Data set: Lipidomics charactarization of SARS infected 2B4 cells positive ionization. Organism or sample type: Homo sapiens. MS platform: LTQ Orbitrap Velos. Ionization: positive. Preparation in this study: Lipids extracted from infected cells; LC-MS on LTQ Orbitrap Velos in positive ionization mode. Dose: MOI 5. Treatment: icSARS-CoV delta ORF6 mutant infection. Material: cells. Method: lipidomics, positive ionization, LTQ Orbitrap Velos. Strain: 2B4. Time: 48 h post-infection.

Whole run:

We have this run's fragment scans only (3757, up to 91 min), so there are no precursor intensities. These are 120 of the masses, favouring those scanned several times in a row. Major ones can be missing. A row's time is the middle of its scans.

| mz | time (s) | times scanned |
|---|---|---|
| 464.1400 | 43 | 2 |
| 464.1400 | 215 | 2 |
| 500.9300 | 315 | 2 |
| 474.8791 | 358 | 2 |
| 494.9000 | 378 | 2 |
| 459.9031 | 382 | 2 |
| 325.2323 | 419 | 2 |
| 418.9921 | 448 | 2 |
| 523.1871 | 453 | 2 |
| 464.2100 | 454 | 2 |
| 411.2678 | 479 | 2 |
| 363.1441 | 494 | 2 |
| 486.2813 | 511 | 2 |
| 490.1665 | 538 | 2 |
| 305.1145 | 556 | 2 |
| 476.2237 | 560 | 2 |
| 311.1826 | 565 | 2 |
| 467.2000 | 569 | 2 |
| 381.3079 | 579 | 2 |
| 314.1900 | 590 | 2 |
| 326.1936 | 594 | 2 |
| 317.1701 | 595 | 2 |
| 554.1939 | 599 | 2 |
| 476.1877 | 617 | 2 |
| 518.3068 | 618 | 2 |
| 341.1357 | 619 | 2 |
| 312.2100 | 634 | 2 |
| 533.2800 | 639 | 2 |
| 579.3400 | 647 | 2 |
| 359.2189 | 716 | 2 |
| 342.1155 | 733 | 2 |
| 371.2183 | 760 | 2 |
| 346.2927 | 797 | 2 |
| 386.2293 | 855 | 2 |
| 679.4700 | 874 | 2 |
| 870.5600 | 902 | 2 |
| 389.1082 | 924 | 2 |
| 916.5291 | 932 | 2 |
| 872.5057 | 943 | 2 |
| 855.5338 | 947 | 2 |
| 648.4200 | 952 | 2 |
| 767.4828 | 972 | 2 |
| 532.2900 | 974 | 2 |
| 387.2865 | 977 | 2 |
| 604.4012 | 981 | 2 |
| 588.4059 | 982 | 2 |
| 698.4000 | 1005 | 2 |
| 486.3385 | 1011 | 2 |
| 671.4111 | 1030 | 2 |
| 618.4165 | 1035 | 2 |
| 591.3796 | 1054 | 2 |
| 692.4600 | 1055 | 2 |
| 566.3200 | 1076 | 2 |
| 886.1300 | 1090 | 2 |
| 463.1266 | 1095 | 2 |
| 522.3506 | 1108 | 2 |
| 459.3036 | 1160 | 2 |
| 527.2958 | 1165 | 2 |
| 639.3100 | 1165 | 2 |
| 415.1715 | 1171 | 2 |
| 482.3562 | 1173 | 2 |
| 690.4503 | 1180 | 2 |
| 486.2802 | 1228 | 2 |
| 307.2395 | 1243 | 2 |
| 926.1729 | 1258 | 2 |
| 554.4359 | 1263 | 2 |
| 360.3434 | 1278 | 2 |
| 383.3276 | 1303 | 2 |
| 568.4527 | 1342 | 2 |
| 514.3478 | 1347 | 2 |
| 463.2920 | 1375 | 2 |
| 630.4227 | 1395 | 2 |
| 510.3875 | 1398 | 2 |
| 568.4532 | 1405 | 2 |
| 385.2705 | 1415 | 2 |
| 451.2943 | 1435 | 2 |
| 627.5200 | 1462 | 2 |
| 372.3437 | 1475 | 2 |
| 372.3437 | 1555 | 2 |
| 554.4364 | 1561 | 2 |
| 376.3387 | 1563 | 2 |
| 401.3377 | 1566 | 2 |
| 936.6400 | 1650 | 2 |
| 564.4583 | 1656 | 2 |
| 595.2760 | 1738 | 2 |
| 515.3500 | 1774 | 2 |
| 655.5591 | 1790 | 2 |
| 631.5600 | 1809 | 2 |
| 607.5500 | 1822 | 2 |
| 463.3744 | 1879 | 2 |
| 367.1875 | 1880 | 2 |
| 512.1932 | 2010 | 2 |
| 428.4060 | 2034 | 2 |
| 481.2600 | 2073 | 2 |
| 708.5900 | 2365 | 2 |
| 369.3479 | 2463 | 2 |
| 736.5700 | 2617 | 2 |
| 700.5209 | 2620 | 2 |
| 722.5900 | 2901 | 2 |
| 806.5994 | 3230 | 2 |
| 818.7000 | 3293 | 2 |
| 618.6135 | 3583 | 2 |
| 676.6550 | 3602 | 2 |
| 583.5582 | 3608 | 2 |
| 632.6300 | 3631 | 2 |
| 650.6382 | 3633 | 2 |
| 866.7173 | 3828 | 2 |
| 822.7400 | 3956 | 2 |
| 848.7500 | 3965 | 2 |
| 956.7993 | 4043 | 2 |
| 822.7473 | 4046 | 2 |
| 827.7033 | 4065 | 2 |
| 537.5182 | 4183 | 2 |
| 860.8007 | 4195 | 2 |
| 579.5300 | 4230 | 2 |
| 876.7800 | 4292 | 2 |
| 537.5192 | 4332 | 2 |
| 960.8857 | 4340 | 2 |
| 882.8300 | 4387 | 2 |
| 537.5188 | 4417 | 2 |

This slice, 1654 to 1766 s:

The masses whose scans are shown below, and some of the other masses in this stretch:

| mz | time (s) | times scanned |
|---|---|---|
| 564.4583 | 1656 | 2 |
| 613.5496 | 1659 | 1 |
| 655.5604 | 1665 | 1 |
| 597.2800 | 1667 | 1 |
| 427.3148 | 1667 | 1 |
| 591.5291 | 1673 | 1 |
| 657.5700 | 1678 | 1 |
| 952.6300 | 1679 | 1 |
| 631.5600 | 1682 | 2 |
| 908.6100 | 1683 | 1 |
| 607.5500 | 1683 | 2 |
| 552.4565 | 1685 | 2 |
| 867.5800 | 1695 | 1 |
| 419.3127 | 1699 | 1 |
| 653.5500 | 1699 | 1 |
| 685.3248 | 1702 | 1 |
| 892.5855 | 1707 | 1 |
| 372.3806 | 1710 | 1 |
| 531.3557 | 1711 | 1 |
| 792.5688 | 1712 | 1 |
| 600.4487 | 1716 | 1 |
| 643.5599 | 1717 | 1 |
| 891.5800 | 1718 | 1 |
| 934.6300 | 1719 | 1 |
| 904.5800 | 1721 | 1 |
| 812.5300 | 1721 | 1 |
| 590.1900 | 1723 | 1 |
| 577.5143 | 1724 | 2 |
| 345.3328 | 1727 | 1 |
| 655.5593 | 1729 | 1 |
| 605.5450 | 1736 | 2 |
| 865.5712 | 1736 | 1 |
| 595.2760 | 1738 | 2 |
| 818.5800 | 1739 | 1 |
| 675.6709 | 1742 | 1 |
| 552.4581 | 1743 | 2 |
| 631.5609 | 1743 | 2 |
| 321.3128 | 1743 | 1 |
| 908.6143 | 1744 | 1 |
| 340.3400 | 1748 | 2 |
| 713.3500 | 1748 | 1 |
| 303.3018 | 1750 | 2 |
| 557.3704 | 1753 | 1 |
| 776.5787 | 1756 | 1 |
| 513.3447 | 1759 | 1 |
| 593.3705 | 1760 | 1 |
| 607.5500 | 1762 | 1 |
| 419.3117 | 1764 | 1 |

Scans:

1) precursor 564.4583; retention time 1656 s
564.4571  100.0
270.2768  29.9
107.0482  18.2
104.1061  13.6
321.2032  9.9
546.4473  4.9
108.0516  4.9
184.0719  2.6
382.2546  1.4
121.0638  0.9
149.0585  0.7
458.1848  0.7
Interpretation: Ion C34H62NO5+; neutral C34H61NO5, RDBE 5; structure open.
Peak assignments: 104.1061 C5H14NO+; 107.0482 C7H7O+; 270.2768 C17H36NO+; 321.2032 C19H29O4+; 382.2546 C21H36NO5+ (loss of C13H26); 546.4473 C34H60NO4+ (loss of H2O); 564.4571 C34H62NO5+ precursor

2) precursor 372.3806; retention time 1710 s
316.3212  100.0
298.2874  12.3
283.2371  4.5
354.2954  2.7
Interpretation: Best ion formula, uncertain: C23H50NO2+. This scan alone may not settle the call.

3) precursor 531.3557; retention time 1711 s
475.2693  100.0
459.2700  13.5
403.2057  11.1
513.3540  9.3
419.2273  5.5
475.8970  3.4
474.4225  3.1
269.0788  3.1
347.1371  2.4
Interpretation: Best ion formula, uncertain: C32H52O4P+. This scan alone may not settle the call. Much of the strong signal is not assigned to this ion.

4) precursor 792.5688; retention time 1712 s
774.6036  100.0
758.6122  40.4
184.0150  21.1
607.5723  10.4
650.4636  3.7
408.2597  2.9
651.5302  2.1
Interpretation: Best ion formula, uncertain: C42H83NO10P+. Much of the strong signal is not assigned to this ion.

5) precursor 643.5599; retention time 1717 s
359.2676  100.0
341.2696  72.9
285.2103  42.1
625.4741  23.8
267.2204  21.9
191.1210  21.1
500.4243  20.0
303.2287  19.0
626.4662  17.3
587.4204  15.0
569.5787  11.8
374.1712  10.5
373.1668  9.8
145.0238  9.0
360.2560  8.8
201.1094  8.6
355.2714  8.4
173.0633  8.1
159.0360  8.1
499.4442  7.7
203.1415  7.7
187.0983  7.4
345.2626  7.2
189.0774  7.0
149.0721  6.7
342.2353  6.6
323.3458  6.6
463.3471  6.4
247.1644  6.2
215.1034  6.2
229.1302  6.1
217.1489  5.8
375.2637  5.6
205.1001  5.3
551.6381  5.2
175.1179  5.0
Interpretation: Best ion formula, uncertain: C42H75O4+. This scan alone may not settle the call.

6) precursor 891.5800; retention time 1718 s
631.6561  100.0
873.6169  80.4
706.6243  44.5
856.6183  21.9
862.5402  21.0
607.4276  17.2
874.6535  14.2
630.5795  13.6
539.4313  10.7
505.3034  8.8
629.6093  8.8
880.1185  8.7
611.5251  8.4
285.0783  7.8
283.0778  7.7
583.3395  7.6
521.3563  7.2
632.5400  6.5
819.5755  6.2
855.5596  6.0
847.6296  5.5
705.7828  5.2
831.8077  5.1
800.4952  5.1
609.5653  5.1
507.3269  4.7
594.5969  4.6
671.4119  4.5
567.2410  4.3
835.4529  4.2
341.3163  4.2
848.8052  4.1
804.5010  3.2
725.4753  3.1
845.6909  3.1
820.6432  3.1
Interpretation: Best ion formula, uncertain: C47H86O13P+. The selected precursor is its M+2 isotope peak.

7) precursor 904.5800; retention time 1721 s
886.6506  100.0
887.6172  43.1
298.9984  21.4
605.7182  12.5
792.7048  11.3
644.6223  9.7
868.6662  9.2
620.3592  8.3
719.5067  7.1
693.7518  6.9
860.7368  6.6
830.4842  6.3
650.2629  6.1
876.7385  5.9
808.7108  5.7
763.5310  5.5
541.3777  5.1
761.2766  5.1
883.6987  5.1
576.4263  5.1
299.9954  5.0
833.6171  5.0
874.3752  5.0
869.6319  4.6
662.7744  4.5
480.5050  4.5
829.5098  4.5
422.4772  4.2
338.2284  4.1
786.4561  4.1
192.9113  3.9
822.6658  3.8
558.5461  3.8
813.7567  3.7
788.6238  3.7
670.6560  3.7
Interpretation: Best ion formula, uncertain: C47H87NO13P+. This scan alone may not settle the call. Much of the strong signal is not assigned to this ion.

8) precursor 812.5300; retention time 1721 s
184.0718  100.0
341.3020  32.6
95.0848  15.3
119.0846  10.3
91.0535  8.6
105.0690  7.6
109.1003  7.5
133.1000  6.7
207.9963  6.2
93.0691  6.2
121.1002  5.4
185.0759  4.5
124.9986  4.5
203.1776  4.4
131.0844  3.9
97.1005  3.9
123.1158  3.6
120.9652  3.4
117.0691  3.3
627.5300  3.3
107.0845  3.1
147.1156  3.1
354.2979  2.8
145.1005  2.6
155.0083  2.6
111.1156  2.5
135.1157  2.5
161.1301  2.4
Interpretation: Best ion formula, uncertain: C42H80NNaO10P+. This ion alone may not settle the call.
Peak assignments: 91.0535 C7H7+; 93.0691 C7H9+; 95.0848 C7H11+; 105.0690 C8H9+; 109.1003 C8H13+; 119.0846 C9H11+; 121.1002 C9H13+; 133.1000 C10H13+; 203.1776 C15H23+; 207.9963 C3H8NNaO6P+; 341.3020 C21H41O3+

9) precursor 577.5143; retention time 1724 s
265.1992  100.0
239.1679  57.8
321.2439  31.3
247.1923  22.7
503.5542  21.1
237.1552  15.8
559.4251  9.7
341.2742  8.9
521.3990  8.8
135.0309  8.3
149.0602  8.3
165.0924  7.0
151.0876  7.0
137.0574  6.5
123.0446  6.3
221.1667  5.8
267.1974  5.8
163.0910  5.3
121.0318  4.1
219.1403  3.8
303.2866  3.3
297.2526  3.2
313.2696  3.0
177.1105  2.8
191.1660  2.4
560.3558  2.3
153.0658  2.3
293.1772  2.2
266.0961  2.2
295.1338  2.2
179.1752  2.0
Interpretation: Ion formula C37H69O4+; adduct and structure open. This scan alone may not settle the call.

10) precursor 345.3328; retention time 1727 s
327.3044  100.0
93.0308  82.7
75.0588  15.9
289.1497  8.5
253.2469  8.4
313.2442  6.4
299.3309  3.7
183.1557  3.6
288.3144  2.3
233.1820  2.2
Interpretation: Best ion formula, uncertain: C21H45O3+. This scan alone may not settle the call. Much of the strong signal is not assigned to this ion.

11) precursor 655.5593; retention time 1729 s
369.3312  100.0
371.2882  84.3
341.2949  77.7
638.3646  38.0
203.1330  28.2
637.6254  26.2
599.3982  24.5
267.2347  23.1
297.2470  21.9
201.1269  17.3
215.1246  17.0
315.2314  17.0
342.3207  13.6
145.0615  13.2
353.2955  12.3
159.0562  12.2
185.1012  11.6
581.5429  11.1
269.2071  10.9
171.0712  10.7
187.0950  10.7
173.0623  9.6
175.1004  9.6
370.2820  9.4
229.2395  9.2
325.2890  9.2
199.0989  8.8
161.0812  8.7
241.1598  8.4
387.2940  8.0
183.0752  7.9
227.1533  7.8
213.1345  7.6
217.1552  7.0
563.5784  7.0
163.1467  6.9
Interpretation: Ion formula C43H75O4+; adduct and structure open. This scan alone may not settle the call. Much of the strong signal is not assigned to this ion.

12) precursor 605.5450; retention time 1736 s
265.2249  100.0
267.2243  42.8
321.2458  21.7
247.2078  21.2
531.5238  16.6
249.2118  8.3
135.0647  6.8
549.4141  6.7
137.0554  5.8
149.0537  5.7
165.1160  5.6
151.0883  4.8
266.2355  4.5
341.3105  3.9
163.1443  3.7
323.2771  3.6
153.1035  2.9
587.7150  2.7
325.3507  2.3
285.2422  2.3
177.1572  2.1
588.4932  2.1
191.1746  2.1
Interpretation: Ion formula C39H73O4+; adduct and structure open. This scan alone may not settle the call.

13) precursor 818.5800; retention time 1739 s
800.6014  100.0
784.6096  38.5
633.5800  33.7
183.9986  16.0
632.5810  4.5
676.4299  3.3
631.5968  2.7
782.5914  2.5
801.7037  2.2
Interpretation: Fragments are those of a phosphatidylserine. Mass fits PS 38:1, C44H84NO10P, as [M+H]+. Sum composition; the individual chains are not resolved.
Peak assignments: 183.9986 C3H7NO6P+

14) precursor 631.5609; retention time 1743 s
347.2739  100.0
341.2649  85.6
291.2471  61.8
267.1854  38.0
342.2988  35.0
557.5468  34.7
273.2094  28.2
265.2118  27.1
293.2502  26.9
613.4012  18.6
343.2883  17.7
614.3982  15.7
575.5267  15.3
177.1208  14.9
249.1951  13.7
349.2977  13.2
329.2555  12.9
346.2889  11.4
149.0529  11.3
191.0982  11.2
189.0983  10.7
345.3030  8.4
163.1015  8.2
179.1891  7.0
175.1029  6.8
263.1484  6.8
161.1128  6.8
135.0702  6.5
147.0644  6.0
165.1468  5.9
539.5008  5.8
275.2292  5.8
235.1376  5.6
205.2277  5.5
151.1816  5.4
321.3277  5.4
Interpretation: Ion formula C41H75O4+; adduct and structure open. This scan alone may not settle the call.

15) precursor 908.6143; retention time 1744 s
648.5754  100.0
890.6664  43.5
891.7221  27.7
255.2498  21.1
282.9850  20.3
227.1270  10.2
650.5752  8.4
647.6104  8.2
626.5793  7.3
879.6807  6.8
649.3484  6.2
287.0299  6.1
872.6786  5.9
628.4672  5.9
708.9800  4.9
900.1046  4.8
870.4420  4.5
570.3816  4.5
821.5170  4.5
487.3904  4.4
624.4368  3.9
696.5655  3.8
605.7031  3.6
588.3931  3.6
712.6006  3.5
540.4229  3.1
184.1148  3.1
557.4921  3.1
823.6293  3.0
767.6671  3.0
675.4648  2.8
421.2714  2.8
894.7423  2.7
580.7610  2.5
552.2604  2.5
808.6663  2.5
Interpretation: Tentatively the lipid PI 38:2 (C47H87O13P, [M+NH4]+).

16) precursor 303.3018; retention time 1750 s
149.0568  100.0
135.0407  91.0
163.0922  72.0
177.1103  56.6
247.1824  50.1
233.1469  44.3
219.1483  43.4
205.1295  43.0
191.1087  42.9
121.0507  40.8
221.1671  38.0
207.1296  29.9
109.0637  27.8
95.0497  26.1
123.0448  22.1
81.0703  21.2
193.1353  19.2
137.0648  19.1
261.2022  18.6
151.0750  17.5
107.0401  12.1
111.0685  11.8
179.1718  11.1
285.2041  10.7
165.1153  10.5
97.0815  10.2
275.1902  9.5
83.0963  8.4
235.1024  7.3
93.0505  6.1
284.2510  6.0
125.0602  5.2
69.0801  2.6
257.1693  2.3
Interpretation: Ion formula C22H39+; adduct and structure open. This scan alone may not settle the call. Much of the strong signal is not assigned to this ion.

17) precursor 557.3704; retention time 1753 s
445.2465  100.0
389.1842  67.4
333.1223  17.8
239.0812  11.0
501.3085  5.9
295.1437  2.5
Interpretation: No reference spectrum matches. Candidate ion formulas, none certain: C34H54O4P+, score 0.41.

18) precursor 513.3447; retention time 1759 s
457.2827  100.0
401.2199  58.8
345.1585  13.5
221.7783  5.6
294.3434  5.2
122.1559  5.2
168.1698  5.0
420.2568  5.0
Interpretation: Best ion formula, uncertain: C32H50O3P+.
Structure candidates for C32H49O3P [M+H]+, most likely first: 0.12 CC(C)COp1oc2c(C(C)(C)C)cc(C(C)(C)C)cc2c2cc(C(C)(C)C)cc(C(C)(C)C)c2o1; 0.08 CCCCOp1oc2c(C(C)(C)C)cc(C(C)(C)C)cc2c2cc(C(C)(C)C)cc(C(C)(C)C)c2o1 (in silico); 0.04 CC(C)COp1oc2c(CC(C)C)cc(CC(C)C)cc2c2cc(CC(C)C)cc(CC(C)C)c2o1; 0.76 none of these
Peak assignments: 345.1585 C20H26O3P+ (loss of C12H24); 401.2199 C24H34O3P+ (loss of C8H16); 457.2827 C28H42O3P+ (loss of C4H8)

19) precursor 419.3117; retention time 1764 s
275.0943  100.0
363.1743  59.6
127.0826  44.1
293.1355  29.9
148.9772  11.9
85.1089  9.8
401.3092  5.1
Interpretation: Ion formula C26H43O4+; adduct and structure open. This scan alone may not settle the call. Much of the strong signal is not assigned to this ion.

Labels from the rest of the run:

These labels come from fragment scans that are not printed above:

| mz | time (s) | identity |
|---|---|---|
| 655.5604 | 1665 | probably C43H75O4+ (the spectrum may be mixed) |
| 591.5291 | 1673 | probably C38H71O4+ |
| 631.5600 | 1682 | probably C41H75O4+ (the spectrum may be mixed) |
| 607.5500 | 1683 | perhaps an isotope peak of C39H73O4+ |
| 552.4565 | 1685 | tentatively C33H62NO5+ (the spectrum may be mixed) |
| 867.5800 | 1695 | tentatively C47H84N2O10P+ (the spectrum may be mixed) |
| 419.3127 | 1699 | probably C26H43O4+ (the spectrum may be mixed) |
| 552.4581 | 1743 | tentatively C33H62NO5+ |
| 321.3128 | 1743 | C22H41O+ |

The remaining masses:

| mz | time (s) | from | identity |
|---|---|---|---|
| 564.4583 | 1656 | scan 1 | C34H62NO5+ |
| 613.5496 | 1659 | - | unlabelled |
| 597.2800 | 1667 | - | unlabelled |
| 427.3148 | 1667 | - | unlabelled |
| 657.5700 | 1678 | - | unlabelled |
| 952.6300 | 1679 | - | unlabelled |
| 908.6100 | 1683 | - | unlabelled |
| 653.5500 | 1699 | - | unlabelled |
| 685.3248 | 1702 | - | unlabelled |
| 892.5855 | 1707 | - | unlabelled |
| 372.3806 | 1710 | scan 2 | tentatively C23H50NO2+ |
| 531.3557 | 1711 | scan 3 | tentatively C32H52O4P+ (the spectrum may be mixed) |
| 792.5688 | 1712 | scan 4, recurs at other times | tentatively C42H83NO10P+ (the spectrum may be mixed) (perhaps background, or a peak's tail) |
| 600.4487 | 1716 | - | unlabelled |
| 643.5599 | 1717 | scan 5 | tentatively C42H75O4+ |
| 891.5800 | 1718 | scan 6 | perhaps an isotope peak of C47H86O13P+ |
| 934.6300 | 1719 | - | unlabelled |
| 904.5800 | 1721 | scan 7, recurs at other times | tentatively C47H87NO13P+ (the spectrum may be mixed) (perhaps background, or a peak's tail) |
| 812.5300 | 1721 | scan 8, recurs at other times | tentatively C42H80NNaO10P+ (perhaps background, or a peak's tail) |
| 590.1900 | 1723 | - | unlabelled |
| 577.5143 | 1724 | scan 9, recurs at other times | probably C37H69O4+ (perhaps background, or a peak's tail) |
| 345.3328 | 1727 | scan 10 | tentatively C21H45O3+ (the spectrum may be mixed) |
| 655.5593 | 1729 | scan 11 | probably C43H75O4+ (the spectrum may be mixed) |
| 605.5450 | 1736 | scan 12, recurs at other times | probably C39H73O4+ (perhaps background, or a peak's tail) |
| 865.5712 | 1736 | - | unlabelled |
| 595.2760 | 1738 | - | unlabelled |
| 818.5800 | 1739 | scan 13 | PS 38:1, C44H84NO10P [M+H]+ |
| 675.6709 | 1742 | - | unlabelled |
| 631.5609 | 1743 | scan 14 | probably C41H75O4+ |
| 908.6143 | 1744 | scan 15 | tentatively PI 38:2, C47H87O13P [M+NH4]+ |
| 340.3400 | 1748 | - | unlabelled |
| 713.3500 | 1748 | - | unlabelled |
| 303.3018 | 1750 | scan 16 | probably C22H39+ (the spectrum may be mixed) |
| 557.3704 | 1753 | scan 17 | unlabelled |
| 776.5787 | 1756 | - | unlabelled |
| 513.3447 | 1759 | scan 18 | tentatively C32H50O3P+ |
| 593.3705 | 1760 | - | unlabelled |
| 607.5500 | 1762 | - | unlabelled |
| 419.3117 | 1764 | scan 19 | probably C26H43O4+ (the spectrum may be mixed) |